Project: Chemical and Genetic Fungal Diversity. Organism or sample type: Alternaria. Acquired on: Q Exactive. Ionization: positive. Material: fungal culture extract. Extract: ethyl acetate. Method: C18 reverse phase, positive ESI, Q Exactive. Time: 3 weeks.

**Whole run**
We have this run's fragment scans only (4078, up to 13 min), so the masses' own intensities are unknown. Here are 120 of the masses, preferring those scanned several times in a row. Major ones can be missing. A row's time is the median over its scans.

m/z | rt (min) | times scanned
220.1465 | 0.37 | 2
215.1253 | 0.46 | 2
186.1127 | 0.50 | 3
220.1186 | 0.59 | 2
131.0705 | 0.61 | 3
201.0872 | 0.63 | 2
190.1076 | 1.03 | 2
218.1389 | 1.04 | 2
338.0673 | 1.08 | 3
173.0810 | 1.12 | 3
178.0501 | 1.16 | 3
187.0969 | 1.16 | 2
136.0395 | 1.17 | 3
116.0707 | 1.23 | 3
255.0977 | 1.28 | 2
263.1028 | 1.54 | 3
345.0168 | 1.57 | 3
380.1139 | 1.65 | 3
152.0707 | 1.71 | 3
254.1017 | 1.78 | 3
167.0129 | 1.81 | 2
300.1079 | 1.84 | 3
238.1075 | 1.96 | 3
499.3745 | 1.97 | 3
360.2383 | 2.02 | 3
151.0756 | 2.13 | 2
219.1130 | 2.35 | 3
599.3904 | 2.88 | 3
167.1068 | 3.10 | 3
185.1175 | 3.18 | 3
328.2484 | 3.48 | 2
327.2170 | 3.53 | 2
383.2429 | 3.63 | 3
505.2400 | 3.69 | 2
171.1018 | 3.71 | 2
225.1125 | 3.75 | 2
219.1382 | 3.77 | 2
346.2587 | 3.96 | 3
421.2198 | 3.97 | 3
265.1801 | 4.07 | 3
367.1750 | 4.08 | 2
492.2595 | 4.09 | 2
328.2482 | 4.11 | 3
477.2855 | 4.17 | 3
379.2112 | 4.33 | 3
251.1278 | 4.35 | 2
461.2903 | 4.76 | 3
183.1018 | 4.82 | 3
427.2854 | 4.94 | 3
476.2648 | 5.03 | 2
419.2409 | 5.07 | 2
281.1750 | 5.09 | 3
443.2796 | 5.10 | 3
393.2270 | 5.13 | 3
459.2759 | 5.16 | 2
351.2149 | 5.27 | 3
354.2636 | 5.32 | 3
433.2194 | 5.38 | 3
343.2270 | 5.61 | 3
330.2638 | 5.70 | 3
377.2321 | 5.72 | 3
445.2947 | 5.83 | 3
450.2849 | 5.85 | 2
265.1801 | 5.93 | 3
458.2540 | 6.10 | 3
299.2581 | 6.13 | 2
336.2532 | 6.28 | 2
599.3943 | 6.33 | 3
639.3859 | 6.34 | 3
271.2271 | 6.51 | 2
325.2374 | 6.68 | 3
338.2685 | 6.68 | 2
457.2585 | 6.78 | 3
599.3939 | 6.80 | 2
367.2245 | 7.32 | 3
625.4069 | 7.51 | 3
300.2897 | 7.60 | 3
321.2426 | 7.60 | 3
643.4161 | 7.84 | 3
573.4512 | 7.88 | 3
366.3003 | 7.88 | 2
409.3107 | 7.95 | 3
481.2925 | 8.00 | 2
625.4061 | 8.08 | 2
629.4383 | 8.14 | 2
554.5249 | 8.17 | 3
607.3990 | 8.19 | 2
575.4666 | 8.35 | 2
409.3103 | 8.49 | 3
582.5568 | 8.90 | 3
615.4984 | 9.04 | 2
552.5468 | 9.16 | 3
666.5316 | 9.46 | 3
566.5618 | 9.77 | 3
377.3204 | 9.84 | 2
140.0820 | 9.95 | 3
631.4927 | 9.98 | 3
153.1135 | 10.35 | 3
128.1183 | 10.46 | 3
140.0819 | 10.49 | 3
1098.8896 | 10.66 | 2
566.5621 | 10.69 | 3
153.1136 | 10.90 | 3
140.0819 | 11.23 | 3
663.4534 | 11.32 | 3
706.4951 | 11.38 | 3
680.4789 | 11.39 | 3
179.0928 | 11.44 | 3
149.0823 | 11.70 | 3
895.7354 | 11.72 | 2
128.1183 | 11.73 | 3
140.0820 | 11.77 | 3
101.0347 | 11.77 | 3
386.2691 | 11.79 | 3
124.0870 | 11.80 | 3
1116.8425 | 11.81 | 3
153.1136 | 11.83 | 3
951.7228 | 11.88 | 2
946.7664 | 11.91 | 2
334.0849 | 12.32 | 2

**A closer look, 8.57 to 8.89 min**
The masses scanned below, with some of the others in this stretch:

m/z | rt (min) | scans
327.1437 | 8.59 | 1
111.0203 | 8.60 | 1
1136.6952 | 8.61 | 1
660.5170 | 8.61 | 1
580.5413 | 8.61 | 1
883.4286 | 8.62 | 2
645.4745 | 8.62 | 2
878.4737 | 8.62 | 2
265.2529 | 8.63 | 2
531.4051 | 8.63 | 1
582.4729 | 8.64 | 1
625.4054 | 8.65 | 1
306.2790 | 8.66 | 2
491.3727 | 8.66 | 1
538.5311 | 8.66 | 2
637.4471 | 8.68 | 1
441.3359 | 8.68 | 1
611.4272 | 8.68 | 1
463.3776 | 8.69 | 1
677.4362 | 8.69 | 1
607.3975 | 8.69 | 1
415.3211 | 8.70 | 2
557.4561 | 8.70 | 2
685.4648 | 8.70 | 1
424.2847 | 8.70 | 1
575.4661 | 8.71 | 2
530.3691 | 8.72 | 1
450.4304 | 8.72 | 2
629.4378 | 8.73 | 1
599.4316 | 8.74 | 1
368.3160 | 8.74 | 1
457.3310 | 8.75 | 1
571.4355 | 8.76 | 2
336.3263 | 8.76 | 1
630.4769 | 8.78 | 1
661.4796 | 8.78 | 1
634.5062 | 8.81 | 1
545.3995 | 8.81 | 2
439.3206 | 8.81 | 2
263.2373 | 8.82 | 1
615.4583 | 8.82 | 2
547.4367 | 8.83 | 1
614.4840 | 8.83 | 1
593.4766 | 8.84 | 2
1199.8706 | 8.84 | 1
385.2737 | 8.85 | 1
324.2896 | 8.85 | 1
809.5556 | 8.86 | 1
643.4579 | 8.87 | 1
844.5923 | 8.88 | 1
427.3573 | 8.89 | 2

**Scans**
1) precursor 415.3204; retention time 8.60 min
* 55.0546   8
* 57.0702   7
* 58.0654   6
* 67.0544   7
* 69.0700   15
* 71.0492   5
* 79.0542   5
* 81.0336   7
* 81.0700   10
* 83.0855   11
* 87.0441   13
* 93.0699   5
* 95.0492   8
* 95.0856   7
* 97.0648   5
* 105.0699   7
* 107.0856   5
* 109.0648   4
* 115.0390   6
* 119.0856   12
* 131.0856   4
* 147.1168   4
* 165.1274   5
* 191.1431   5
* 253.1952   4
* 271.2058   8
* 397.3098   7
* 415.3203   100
Likely formula C27H42O3 ([M+H]+, ion C27H43O3+). Confidence 0.84.
Annotated peaks: 55.0546 = C4H7+; 57.0702 = C4H9+; 67.0544 = C5H7+; 69.0700 = C5H9+; 71.0492 = C4H7O+; 79.0542 = C6H7+; 81.0336 = C5H5O+; 81.0700 = C6H9+; 83.0855 = C6H11+; 87.0441 = C4H7O2+; 93.0699 = C7H9+; 95.0492 = C6H7O+; 95.0856 = C7H11+; 97.0648 = C6H9O+; 105.0699 = C8H9+; 107.0856 = C8H11+; 109.0648 = C7H9O+; 115.0390 = C5H7O3+; 119.0856 = C9H11+; 131.0856 = C10H11+; 147.1168 = C11H15+; 165.1274 = C11H17O+; 191.1431 = C13H19O+; 253.1952 = C19H25+; 271.2058 = C19H27O+; 397.3098 = C27H41O2+ loss of H2O; 415.3203 = precursor

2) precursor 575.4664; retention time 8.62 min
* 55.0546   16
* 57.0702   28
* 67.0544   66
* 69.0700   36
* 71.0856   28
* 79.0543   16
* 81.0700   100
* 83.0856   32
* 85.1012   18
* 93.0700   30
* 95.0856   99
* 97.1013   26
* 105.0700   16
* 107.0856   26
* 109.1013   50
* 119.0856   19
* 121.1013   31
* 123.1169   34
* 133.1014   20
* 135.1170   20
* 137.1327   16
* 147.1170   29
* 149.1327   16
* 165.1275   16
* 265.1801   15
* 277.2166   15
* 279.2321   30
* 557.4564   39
Best ion formula, uncertain: C36H63O5+. Confidence 0.86. Class: Glycerolipids.
Annotated peaks: 55.0546 = C4H7+; 57.0702 = C4H9+; 67.0544 = C5H7+; 69.0700 = C5H9+; 71.0856 = C5H11+; 79.0543 = C6H7+; 81.0700 = C6H9+; 83.0856 = C6H11+; 85.1012 = C6H13+; 93.0700 = C7H9+; 95.0856 = C7H11+; 97.1013 = C7H13+; 105.0700 = C8H9+; 107.0856 = C8H11+; 109.1013 = C8H13+; 119.0856 = C9H11+; 123.1169 = C9H15+; 135.1170 = C10H15+; 137.1327 = C10H17+; 147.1170 = C11H15+; 149.1327 = C11H17+; 165.1275 = C11H17O+; 265.1801 = C16H25O3+; 277.2166 = C18H29O2+; 279.2321 = C18H31O2+; 557.4564 = C36H61O4+ loss of H2O

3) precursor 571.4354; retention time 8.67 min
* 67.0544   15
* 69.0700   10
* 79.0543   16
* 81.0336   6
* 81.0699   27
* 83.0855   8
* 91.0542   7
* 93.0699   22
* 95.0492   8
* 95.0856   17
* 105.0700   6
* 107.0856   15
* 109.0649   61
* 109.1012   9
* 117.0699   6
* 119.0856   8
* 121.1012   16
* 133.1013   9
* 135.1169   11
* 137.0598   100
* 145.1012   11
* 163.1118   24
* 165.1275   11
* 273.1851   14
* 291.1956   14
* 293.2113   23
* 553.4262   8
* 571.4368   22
Ion formula C36H59O5+; adduct and structure open. Confidence 0.92.
Annotated peaks: 67.0544 = C5H7+; 69.0700 = C5H9+; 79.0543 = C6H7+; 81.0336 = C5H5O+; 81.0699 = C6H9+; 83.0855 = C6H11+; 91.0542 = C7H7+; 93.0699 = C7H9+; 95.0492 = C6H7O+; 95.0856 = C7H11+; 105.0700 = C8H9+; 107.0856 = C8H11+; 109.0649 = C7H9O+; 109.1012 = C8H13+; 117.0699 = C9H9+; 119.0856 = C9H11+; 135.1169 = C10H15+; 137.0598 = C8H9O2+; 145.1012 = C11H13+; 163.1118 = C11H15O+; 165.1275 = C11H17O+; 273.1851 = C18H25O2+; 291.1956 = C18H27O3+; 293.2113 = C18H29O3+; 553.4262 = C36H57O4+ loss of H2O; 571.4368 = precursor

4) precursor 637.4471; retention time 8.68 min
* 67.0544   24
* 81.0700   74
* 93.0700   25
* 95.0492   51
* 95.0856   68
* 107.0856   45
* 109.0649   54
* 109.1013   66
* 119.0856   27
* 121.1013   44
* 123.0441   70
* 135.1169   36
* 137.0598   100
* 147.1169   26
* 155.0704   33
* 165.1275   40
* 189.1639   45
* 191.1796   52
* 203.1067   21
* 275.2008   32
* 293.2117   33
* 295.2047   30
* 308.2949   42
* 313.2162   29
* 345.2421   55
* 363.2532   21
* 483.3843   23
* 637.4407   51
Small ions: 165.1275 C11H17O+, 155.0704 C8H11O3+, 147.1169 C11H15+, 137.0598 C8H9O2+, 135.1169 C10H15+, 123.0441 C7H7O2+, 119.0856 C9H11+, 109.1013 C8H13+, 109.0649 C7H9O+, 107.0856 C8H11+, 95.0856 C7H11+, 95.0492 C6H7O+, 93.0700 C7H9+, 81.0700 C6H9+, 67.0544 C5H7+. No formula scored well. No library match.

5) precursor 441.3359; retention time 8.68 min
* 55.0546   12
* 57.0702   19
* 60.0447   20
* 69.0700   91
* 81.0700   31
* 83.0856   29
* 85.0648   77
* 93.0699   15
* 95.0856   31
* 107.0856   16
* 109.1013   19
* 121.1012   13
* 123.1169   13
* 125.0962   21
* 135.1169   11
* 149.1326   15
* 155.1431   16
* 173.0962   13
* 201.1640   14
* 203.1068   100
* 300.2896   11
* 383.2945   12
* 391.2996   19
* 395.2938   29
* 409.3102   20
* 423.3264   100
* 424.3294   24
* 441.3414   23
Ion formula C29H45O3+; adduct and structure open. Confidence 1.00.
Annotated peaks: 55.0546 = C4H7+; 57.0702 = C4H9+; 69.0700 = C5H9+; 81.0700 = C6H9+; 83.0856 = C6H11+; 85.0648 = C5H9O+; 93.0699 = C7H9+; 95.0856 = C7H11+; 107.0856 = C8H11+; 109.1013 = C8H13+; 123.1169 = C9H15+; 125.0962 = C8H13O+; 135.1169 = C10H15+; 149.1326 = C11H17+; 155.1431 = C10H19O+; 173.0962 = C12H13O+; 201.1640 = C15H21+; 203.1068 = C13H15O2+; 383.2945 = C26H39O2+ loss of C3H6O; 391.2996 = C28H39O+; 395.2938 = C27H39O2+ loss of C2H6O; 409.3102 = C28H41O2+ loss of CH4O; 423.3264 = C29H43O2+ loss of H2O; 441.3414 = precursor

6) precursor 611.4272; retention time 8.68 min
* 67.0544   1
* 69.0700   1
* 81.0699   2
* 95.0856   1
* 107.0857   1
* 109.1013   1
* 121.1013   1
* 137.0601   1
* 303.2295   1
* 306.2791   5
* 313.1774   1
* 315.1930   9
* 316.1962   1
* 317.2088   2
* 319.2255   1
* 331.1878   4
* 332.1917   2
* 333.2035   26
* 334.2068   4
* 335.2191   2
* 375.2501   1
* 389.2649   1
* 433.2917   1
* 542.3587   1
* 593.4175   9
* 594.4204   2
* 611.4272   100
Mass differences fit H2O to 593.4175. Small ions: 95.0856 C7H11+, 81.0699 C6H9+. Candidate ion formulas, none certain: C34H63N2O3S2+, score 0.14. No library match.

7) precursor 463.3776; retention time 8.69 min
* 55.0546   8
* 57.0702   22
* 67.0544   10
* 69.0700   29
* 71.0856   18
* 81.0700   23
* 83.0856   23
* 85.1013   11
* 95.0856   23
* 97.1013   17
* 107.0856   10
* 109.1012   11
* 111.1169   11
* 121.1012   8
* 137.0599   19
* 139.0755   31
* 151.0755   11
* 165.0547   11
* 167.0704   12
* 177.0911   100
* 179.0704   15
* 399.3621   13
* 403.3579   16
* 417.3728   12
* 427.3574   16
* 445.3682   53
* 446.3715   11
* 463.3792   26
Ion formula C29H51O4+; adduct and structure open. Confidence 0.99.
Annotated peaks: 55.0546 = C4H7+; 57.0702 = C4H9+; 67.0544 = C5H7+; 69.0700 = C5H9+; 71.0856 = C5H11+; 81.0700 = C6H9+; 83.0856 = C6H11+; 85.1013 = C6H13+; 95.0856 = C7H11+; 97.1013 = C7H13+; 107.0856 = C8H11+; 109.1012 = C8H13+; 111.1169 = C8H15+; 137.0599 = C8H9O2+; 139.0755 = C8H11O2+; 151.0755 = C9H11O2+; 165.0547 = C9H9O3+; 167.0704 = C9H11O3+; 177.0911 = C11H13O2+; 179.0704 = C10H11O3+; 399.3621 = C28H47O+ loss of CH2O2 + H2O; 403.3579 = C27H47O2+ loss of C2H4O2; 417.3728 = C28H49O2+ loss of CH2O2; 427.3574 = C29H47O2+ loss of 2 H2O; 445.3682 = C29H49O3+ loss of H2O; 463.3792 = precursor

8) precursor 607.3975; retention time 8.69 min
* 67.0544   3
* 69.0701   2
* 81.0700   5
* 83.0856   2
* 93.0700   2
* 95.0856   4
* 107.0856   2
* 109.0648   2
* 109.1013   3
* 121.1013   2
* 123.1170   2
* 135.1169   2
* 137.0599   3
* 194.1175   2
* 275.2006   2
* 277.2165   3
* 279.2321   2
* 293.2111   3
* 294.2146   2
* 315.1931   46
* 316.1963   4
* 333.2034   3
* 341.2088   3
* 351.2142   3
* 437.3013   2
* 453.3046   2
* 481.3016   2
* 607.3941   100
Ion formula C36H56NaO6+; adduct and structure open. Another ion of the same compound would help confirm this. Confidence 0.97.
Annotated peaks: 67.0544 = C5H7+; 69.0701 = C5H9+; 81.0700 = C6H9+; 83.0856 = C6H11+; 93.0700 = C7H9+; 95.0856 = C7H11+; 107.0856 = C8H11+; 109.0648 = C7H9O+; 109.1013 = C8H13+; 137.0599 = C8H9O2+; 277.2165 = C18H29O2+; 279.2321 = C18H31O2+; 293.2111 = C18H29O3+; 315.1931 = C18H28NaO3+; 333.2034 = C18H30NaO4+; 341.2088 = C20H30NaO3+; 351.2142 = C18H32NaO5+; 437.3013 = C27H42NaO3+; 607.3941 = precursor

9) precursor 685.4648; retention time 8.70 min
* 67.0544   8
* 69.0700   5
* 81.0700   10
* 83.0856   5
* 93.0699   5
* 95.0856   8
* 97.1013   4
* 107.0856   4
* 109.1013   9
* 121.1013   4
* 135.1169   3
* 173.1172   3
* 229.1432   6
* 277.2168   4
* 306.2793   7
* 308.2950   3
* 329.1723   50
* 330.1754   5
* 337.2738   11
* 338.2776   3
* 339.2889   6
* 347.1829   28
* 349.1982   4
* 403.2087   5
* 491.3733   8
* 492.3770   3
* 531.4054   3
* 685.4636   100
Small ions: 173.1172 C9H17O3+, 135.1169 C10H15+, 109.1013 C8H13+, 107.0856 C8H11+, 97.1013 C7H13+, 95.0856 C7H11+, 93.0699 C7H9+, 83.0856 C6H11+, 81.0700 C6H9+, 69.0700 C5H9+, 67.0544 C5H7+. Candidate ion formulas, none certain: C39H66NaO8+, score 0.47. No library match.

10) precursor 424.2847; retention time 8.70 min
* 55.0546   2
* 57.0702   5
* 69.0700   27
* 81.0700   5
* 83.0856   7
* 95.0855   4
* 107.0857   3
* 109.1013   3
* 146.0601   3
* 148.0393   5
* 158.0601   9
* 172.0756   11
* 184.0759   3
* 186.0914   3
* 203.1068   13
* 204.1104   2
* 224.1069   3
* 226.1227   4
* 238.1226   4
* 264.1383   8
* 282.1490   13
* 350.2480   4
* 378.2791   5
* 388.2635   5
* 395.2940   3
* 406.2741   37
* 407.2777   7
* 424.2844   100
Likely formula C27H37NO3 ([M+H]+, ion C27H38NO3+). Confidence 0.80.
Annotated peaks: 55.0546 = C4H7+; 57.0702 = C4H9+; 69.0700 = C5H9+; 81.0700 = C6H9+; 83.0856 = C6H11+; 95.0855 = C7H11+; 107.0857 = C8H11+; 109.1013 = C8H13+; 146.0601 = C9H8NO+; 148.0393 = C8H6NO2+; 158.0601 = C10H8NO+; 172.0756 = C11H10NO+; 184.0759 = C12H10NO+; 186.0914 = C12H12NO+; 203.1068 = C13H15O2+; 224.1069 = C15H14NO+; 226.1227 = C15H16NO+; 238.1226 = C16H16NO+; 264.1383 = C18H18NO+; 282.1490 = C18H20NO2+; 350.2480 = C24H32NO+ loss of C3H6O2; 378.2791 = C26H36NO+ loss of CH2O2; 388.2635 = C27H34NO+ loss of 2 H2O; 406.2741 = C27H36NO2+ loss of H2O; 424.2844 = precursor

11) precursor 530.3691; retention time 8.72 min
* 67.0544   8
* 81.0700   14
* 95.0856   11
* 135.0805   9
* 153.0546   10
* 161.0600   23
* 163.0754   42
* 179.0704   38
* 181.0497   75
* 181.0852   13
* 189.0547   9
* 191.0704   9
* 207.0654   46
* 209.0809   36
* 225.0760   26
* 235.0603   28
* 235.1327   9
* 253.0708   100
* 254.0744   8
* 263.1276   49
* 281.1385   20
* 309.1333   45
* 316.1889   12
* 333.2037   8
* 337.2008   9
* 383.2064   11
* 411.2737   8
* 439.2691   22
Likely formula C28H48O8 ([M+NH4]+, ion C28H52NO8+). Confidence 0.86.
Annotated peaks: 67.0544 = C5H7+; 81.0700 = C6H9+; 95.0856 = C7H11+; 135.0805 = C9H11O+; 153.0546 = C8H9O3+; 161.0600 = C10H9O2+; 163.0754 = C10H11O2+; 179.0704 = C10H11O3+; 181.0497 = C9H9O4+; 181.0852 = C10H13O3+; 189.0547 = C11H9O3+; 191.0704 = C11H11O3+; 207.0654 = C11H11O4+; 209.0809 = C11H13O4+; 225.0760 = C11H13O5+; 235.0603 = C12H11O5+; 235.1327 = C14H19O3+; 253.0708 = C12H13O6+; 263.1276 = C15H19O4+; 281.1385 = C15H21O5+; 411.2737 = C23H39O6+

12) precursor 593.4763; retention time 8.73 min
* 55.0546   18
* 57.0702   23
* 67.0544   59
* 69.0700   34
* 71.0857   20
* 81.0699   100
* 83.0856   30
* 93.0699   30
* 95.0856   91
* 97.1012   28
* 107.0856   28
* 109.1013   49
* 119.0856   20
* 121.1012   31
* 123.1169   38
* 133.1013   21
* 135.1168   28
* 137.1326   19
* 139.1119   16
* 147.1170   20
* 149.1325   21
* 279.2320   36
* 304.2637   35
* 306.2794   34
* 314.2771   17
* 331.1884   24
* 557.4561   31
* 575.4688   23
Ion formula C36H65O6+; adduct and structure open. Confidence 0.99.
Annotated peaks: 55.0546 = C4H7+; 57.0702 = C4H9+; 67.0544 = C5H7+; 69.0700 = C5H9+; 71.0857 = C5H11+; 81.0699 = C6H9+; 83.0856 = C6H11+; 93.0699 = C7H9+; 95.0856 = C7H11+; 97.1012 = C7H13+; 107.0856 = C8H11+; 109.1013 = C8H13+; 119.0856 = C9H11+; 123.1169 = C9H15+; 135.1168 = C10H15+; 137.1326 = C10H17+; 139.1119 = C9H15O+; 147.1170 = C11H15+; 149.1325 = C11H17+; 279.2320 = C18H31O2+; 557.4561 = C36H61O4+ loss of 2 H2O; 575.4688 = C36H63O5+ loss of H2O

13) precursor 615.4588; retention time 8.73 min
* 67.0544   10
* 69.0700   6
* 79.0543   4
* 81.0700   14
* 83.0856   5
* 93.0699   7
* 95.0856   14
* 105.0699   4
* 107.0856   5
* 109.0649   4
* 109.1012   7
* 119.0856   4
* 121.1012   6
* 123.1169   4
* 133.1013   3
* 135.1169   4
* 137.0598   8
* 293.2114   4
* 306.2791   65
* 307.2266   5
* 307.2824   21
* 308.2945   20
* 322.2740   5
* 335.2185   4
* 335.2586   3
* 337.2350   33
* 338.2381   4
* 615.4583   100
Best ion formula, uncertain: C36H64NaO6+. This scan alone may not settle the call.

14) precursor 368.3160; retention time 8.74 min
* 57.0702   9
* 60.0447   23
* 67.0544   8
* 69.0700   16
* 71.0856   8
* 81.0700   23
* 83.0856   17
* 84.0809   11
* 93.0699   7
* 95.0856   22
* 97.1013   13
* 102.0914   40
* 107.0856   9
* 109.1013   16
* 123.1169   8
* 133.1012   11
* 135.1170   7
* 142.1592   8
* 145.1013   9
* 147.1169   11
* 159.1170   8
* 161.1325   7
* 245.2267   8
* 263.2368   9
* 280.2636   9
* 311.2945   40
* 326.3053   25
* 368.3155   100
Ion formula C22H42NO3+; adduct and structure open. Confidence 0.98.
Annotated peaks: 57.0702 = C4H9+; 60.0447 = C2H6NO+; 67.0544 = C5H7+; 69.0700 = C5H9+; 71.0856 = C5H11+; 81.0700 = C6H9+; 83.0856 = C6H11+; 84.0809 = C5H10N+; 93.0699 = C7H9+; 95.0856 = C7H11+; 97.1013 = C7H13+; 102.0914 = C5H12NO+; 107.0856 = C8H11+; 109.1013 = C8H13+; 123.1169 = C9H15+; 135.1170 = C10H15+; 142.1592 = C9H20N+; 145.1013 = C11H13+; 147.1169 = C11H15+; 159.1170 = C12H15+; 161.1325 = C12H17+; 263.2368 = C18H31O+; 280.2636 = C18H34NO+ loss of C4H8O2; 311.2945 = C20H39O2+ loss of C2H3NO; 326.3053 = C20H40NO2+ loss of C2H2O; 368.3155 = precursor

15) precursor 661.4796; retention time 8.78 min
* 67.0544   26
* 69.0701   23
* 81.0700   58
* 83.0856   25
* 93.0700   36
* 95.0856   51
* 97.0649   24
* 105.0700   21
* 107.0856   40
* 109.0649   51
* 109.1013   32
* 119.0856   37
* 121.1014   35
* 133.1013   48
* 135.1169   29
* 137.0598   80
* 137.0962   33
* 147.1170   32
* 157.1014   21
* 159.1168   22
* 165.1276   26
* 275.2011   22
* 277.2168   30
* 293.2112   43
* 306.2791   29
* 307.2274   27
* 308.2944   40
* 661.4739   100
Small ions: 165.1276 C11H17O+, 159.1168 C12H15+, 157.1014 C12H13+, 147.1170 C11H15+, 137.0962 C9H13O+, 137.0598 C8H9O2+, 135.1169 C10H15+, 119.0856 C9H11+, 109.1013 C8H13+, 109.0649 C7H9O+, 107.0856 C8H11+, 105.0700 C8H9+, 97.0649 C6H9O+, 95.0856 C7H11+, 93.0700 C7H9+, 83.0856 C6H11+, 81.0700 C6H9+, 69.0701 C5H9+, 67.0544 C5H7+. Candidate ion formulas, none certain: C38H65N2O7+, score 0.36. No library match.

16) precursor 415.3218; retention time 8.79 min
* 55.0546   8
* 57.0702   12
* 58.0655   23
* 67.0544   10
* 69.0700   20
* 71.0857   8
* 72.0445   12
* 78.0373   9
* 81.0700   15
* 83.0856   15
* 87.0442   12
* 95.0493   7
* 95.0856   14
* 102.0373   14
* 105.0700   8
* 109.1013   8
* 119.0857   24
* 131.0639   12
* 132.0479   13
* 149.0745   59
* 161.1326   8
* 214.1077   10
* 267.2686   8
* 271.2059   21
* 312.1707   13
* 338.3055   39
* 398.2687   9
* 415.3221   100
Likely formula C27H42O3 ([M+H]+, ion C27H43O3+).

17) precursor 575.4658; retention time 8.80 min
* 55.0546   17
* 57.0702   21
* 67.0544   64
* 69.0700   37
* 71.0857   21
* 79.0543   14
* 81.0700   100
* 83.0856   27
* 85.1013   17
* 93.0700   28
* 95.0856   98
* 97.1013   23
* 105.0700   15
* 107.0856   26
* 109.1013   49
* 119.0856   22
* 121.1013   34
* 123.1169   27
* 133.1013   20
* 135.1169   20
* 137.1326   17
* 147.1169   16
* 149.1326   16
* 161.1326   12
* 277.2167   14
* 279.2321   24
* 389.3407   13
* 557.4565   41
Best ion formula, uncertain: C36H63O5+. Confidence 0.86. Class: Glycerolipids.
Annotated peaks: 55.0546 = C4H7+; 57.0702 = C4H9+; 67.0544 = C5H7+; 69.0700 = C5H9+; 71.0857 = C5H11+; 79.0543 = C6H7+; 81.0700 = C6H9+; 83.0856 = C6H11+; 85.1013 = C6H13+; 93.0700 = C7H9+; 95.0856 = C7H11+; 97.1013 = C7H13+; 105.0700 = C8H9+; 107.0856 = C8H11+; 109.1013 = C8H13+; 119.0856 = C9H11+; 123.1169 = C9H15+; 135.1169 = C10H15+; 137.1326 = C10H17+; 147.1169 = C11H15+; 149.1326 = C11H17+; 161.1326 = C12H17+; 277.2167 = C18H29O2+; 279.2321 = C18H31O2+; 389.3407 = C26H45O2+; 557.4565 = C36H61O4+ loss of H2O

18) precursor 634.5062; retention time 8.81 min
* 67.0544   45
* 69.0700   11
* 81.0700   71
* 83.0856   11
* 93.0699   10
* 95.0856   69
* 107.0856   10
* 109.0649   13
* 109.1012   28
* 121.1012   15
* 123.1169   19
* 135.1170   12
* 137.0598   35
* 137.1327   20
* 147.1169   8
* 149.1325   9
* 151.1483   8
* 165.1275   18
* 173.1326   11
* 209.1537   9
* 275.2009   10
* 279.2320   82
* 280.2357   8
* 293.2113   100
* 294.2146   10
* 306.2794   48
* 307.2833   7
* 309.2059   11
Best ion formula, uncertain: C38H68NO6+. Another ion of the same compound would help confirm this. Confidence 0.63.
Annotated peaks: 67.0544 = C5H7+; 69.0700 = C5H9+; 81.0700 = C6H9+; 83.0856 = C6H11+; 93.0699 = C7H9+; 95.0856 = C7H11+; 107.0856 = C8H11+; 109.0649 = C7H9O+; 109.1012 = C8H13+; 123.1169 = C9H15+; 135.1170 = C10H15+; 137.0598 = C8H9O2+; 137.1327 = C10H17+; 147.1169 = C11H15+; 149.1325 = C11H17+; 151.1483 = C11H19+; 165.1275 = C11H17O+; 173.1326 = C13H17+; 209.1537 = C13H21O2+; 275.2009 = C18H27O2+; 279.2320 = C18H31O2+; 293.2113 = C18H29O3+; 306.2794 = C20H36NO+; 309.2059 = C18H29O4+

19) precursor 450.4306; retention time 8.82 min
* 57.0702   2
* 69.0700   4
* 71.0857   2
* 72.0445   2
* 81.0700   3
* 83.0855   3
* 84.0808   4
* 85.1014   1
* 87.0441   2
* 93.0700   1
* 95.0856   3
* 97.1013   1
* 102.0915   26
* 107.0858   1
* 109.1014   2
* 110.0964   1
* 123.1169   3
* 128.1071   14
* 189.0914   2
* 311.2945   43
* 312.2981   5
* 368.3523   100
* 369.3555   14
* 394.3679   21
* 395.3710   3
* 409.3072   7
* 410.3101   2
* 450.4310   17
Best ion formula, uncertain: C29H56NO2+. This scan alone may not settle the call. Confidence 0.90.
Annotated peaks: 69.0700 = C5H9+; 84.0808 = C5H10N+; 102.0915 = C5H12NO+; 128.1071 = C7H14NO+; 311.2945 = C20H39O2+; 368.3523 = C23H46NO2+ loss of C6H10; 394.3679 = C25H48NO2+ loss of C4H8; 450.4310 = precursor

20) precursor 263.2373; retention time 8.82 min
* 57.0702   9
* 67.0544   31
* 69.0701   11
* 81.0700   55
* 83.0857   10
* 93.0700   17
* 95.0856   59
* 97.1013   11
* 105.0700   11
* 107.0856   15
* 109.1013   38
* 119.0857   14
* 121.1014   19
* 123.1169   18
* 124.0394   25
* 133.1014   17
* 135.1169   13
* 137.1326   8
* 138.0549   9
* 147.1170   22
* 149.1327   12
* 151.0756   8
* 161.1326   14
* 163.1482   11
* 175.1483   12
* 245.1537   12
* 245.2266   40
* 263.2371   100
Ion formula C18H31O+; adduct and structure open. Confidence 1.00. Class: Fatty Acyls.
Annotated peaks: 57.0702 = C4H9+; 67.0544 = C5H7+; 69.0701 = C5H9+; 81.0700 = C6H9+; 83.0857 = C6H11+; 93.0700 = C7H9+; 95.0856 = C7H11+; 97.1013 = C7H13+; 105.0700 = C8H9+; 107.0856 = C8H11+; 109.1013 = C8H13+; 119.0857 = C9H11+; 123.1169 = C9H15+; 135.1169 = C10H15+; 137.1326 = C10H17+; 147.1170 = C11H15+; 149.1327 = C11H17+; 161.1326 = C12H17+; 163.1482 = C12H19+; 175.1483 = C13H19+ loss of C5H12O; 245.2266 = C18H29+ loss of H2O; 263.2371 = precursor

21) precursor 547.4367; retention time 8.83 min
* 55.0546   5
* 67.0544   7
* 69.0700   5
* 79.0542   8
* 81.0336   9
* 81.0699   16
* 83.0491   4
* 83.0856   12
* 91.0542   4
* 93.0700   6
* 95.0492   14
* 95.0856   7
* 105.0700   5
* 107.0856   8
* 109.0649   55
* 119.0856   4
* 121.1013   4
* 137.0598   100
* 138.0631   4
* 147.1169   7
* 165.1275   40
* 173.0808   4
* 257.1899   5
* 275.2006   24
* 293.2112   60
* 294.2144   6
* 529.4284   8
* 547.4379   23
Level 4: C34H59O5+.
Annotated peaks: 55.0546 = C4H7+; 67.0544 = C5H7+; 69.0700 = C5H9+; 79.0542 = C6H7+; 81.0336 = C5H5O+; 81.0699 = C6H9+; 83.0491 = C5H7O+; 83.0856 = C6H11+; 91.0542 = C7H7+; 93.0700 = C7H9+; 95.0492 = C6H7O+; 95.0856 = C7H11+; 105.0700 = C8H9+; 107.0856 = C8H11+; 109.0649 = C7H9O+; 119.0856 = C9H11+; 137.0598 = C8H9O2+; 147.1169 = C11H15+; 165.1275 = C11H17O+; 257.1899 = C18H25O+; 275.2006 = C18H27O2+; 293.2112 = C18H29O3+; 547.4379 = precursor

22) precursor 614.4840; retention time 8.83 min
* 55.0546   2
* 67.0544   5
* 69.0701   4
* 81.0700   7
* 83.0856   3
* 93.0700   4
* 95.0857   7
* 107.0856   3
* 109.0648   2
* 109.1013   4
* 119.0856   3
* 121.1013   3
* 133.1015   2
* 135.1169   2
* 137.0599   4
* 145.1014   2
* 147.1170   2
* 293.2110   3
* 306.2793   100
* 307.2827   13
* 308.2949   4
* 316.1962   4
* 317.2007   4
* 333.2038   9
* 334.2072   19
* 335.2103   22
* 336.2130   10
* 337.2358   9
Small ions: 95.0857 C7H11+, 81.0700 C6H9+, 67.0544 C5H7+. No formula scored well. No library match.

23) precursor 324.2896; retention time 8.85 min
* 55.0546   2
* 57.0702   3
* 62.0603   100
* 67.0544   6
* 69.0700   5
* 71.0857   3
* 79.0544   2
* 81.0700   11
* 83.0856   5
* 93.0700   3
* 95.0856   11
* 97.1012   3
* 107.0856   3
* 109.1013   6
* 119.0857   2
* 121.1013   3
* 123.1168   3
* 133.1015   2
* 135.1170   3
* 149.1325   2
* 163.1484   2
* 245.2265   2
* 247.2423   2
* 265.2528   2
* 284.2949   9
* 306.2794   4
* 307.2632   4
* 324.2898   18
[M+H]+ of NAE 18:2, C20H37NO2. Confidence 0.97.
Annotated peaks: 62.0603 = C2H8NO+; 67.0544 = C5H7+; 69.0700 = C5H9+; 81.0700 = C6H9+; 83.0856 = C6H11+; 95.0856 = C7H11+; 109.1013 = C8H13+; 306.2794 = C20H36NO+ loss of H2O; 324.2898 = precursor

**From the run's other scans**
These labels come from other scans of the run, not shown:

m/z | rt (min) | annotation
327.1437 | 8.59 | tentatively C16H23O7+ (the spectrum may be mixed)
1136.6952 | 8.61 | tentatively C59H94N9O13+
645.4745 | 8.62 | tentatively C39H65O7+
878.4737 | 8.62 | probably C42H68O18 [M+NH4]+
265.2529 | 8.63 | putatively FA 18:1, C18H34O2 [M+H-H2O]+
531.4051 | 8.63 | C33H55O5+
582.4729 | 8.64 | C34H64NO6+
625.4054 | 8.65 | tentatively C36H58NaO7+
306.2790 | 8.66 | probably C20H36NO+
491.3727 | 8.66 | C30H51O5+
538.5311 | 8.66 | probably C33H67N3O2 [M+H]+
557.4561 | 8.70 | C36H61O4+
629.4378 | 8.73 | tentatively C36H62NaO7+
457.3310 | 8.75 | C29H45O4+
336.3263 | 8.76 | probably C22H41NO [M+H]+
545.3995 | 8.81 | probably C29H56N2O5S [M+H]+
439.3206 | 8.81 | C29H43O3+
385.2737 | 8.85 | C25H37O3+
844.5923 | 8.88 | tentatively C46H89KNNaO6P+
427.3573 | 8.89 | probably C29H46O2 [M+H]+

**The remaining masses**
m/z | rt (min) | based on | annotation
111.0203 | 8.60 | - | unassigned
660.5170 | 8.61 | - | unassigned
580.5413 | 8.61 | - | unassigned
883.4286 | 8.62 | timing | probably [M+Na]+ of the molecule that gives 878.4737 (C42H68O18)
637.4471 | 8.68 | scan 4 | unassigned
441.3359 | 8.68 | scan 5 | C29H45O3+
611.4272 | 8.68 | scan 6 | unassigned
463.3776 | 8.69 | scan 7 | C29H51O4+
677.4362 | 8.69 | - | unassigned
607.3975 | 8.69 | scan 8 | probably C36H56NaO6+
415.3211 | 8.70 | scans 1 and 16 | probably C27H42O3 [M+H]+
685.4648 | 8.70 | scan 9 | unassigned
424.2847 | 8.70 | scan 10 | probably C27H37NO3 [M+H]+
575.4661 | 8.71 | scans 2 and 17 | tentatively C36H63O5+
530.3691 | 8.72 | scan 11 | probably C28H48O8 [M+NH4]+
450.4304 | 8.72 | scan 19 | tentatively C29H56NO2+
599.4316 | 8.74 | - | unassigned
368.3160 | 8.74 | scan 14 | C22H42NO3+
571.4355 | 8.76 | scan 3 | C36H59O5+
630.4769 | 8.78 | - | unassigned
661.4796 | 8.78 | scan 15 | unassigned
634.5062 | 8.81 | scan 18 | tentatively C38H68NO6+
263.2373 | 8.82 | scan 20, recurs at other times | C18H31O+ (perhaps background, or a peak's tail)
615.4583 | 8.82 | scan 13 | tentatively C36H64NaO6+
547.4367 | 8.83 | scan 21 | C34H59O5+
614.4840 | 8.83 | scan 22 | unassigned
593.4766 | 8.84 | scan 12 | C36H65O6+
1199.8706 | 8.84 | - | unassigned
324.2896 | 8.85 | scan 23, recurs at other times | NAE 18:2, C20H37NO2 [M+H]+ (perhaps background, or a peak's tail)
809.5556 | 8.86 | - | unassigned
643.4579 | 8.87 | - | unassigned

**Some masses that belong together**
- At 8.62 min, 2 masses probably come from one molecule, C42H68O18: 878.4737 [M+NH4]+ and 883.4286 [M+Na]+.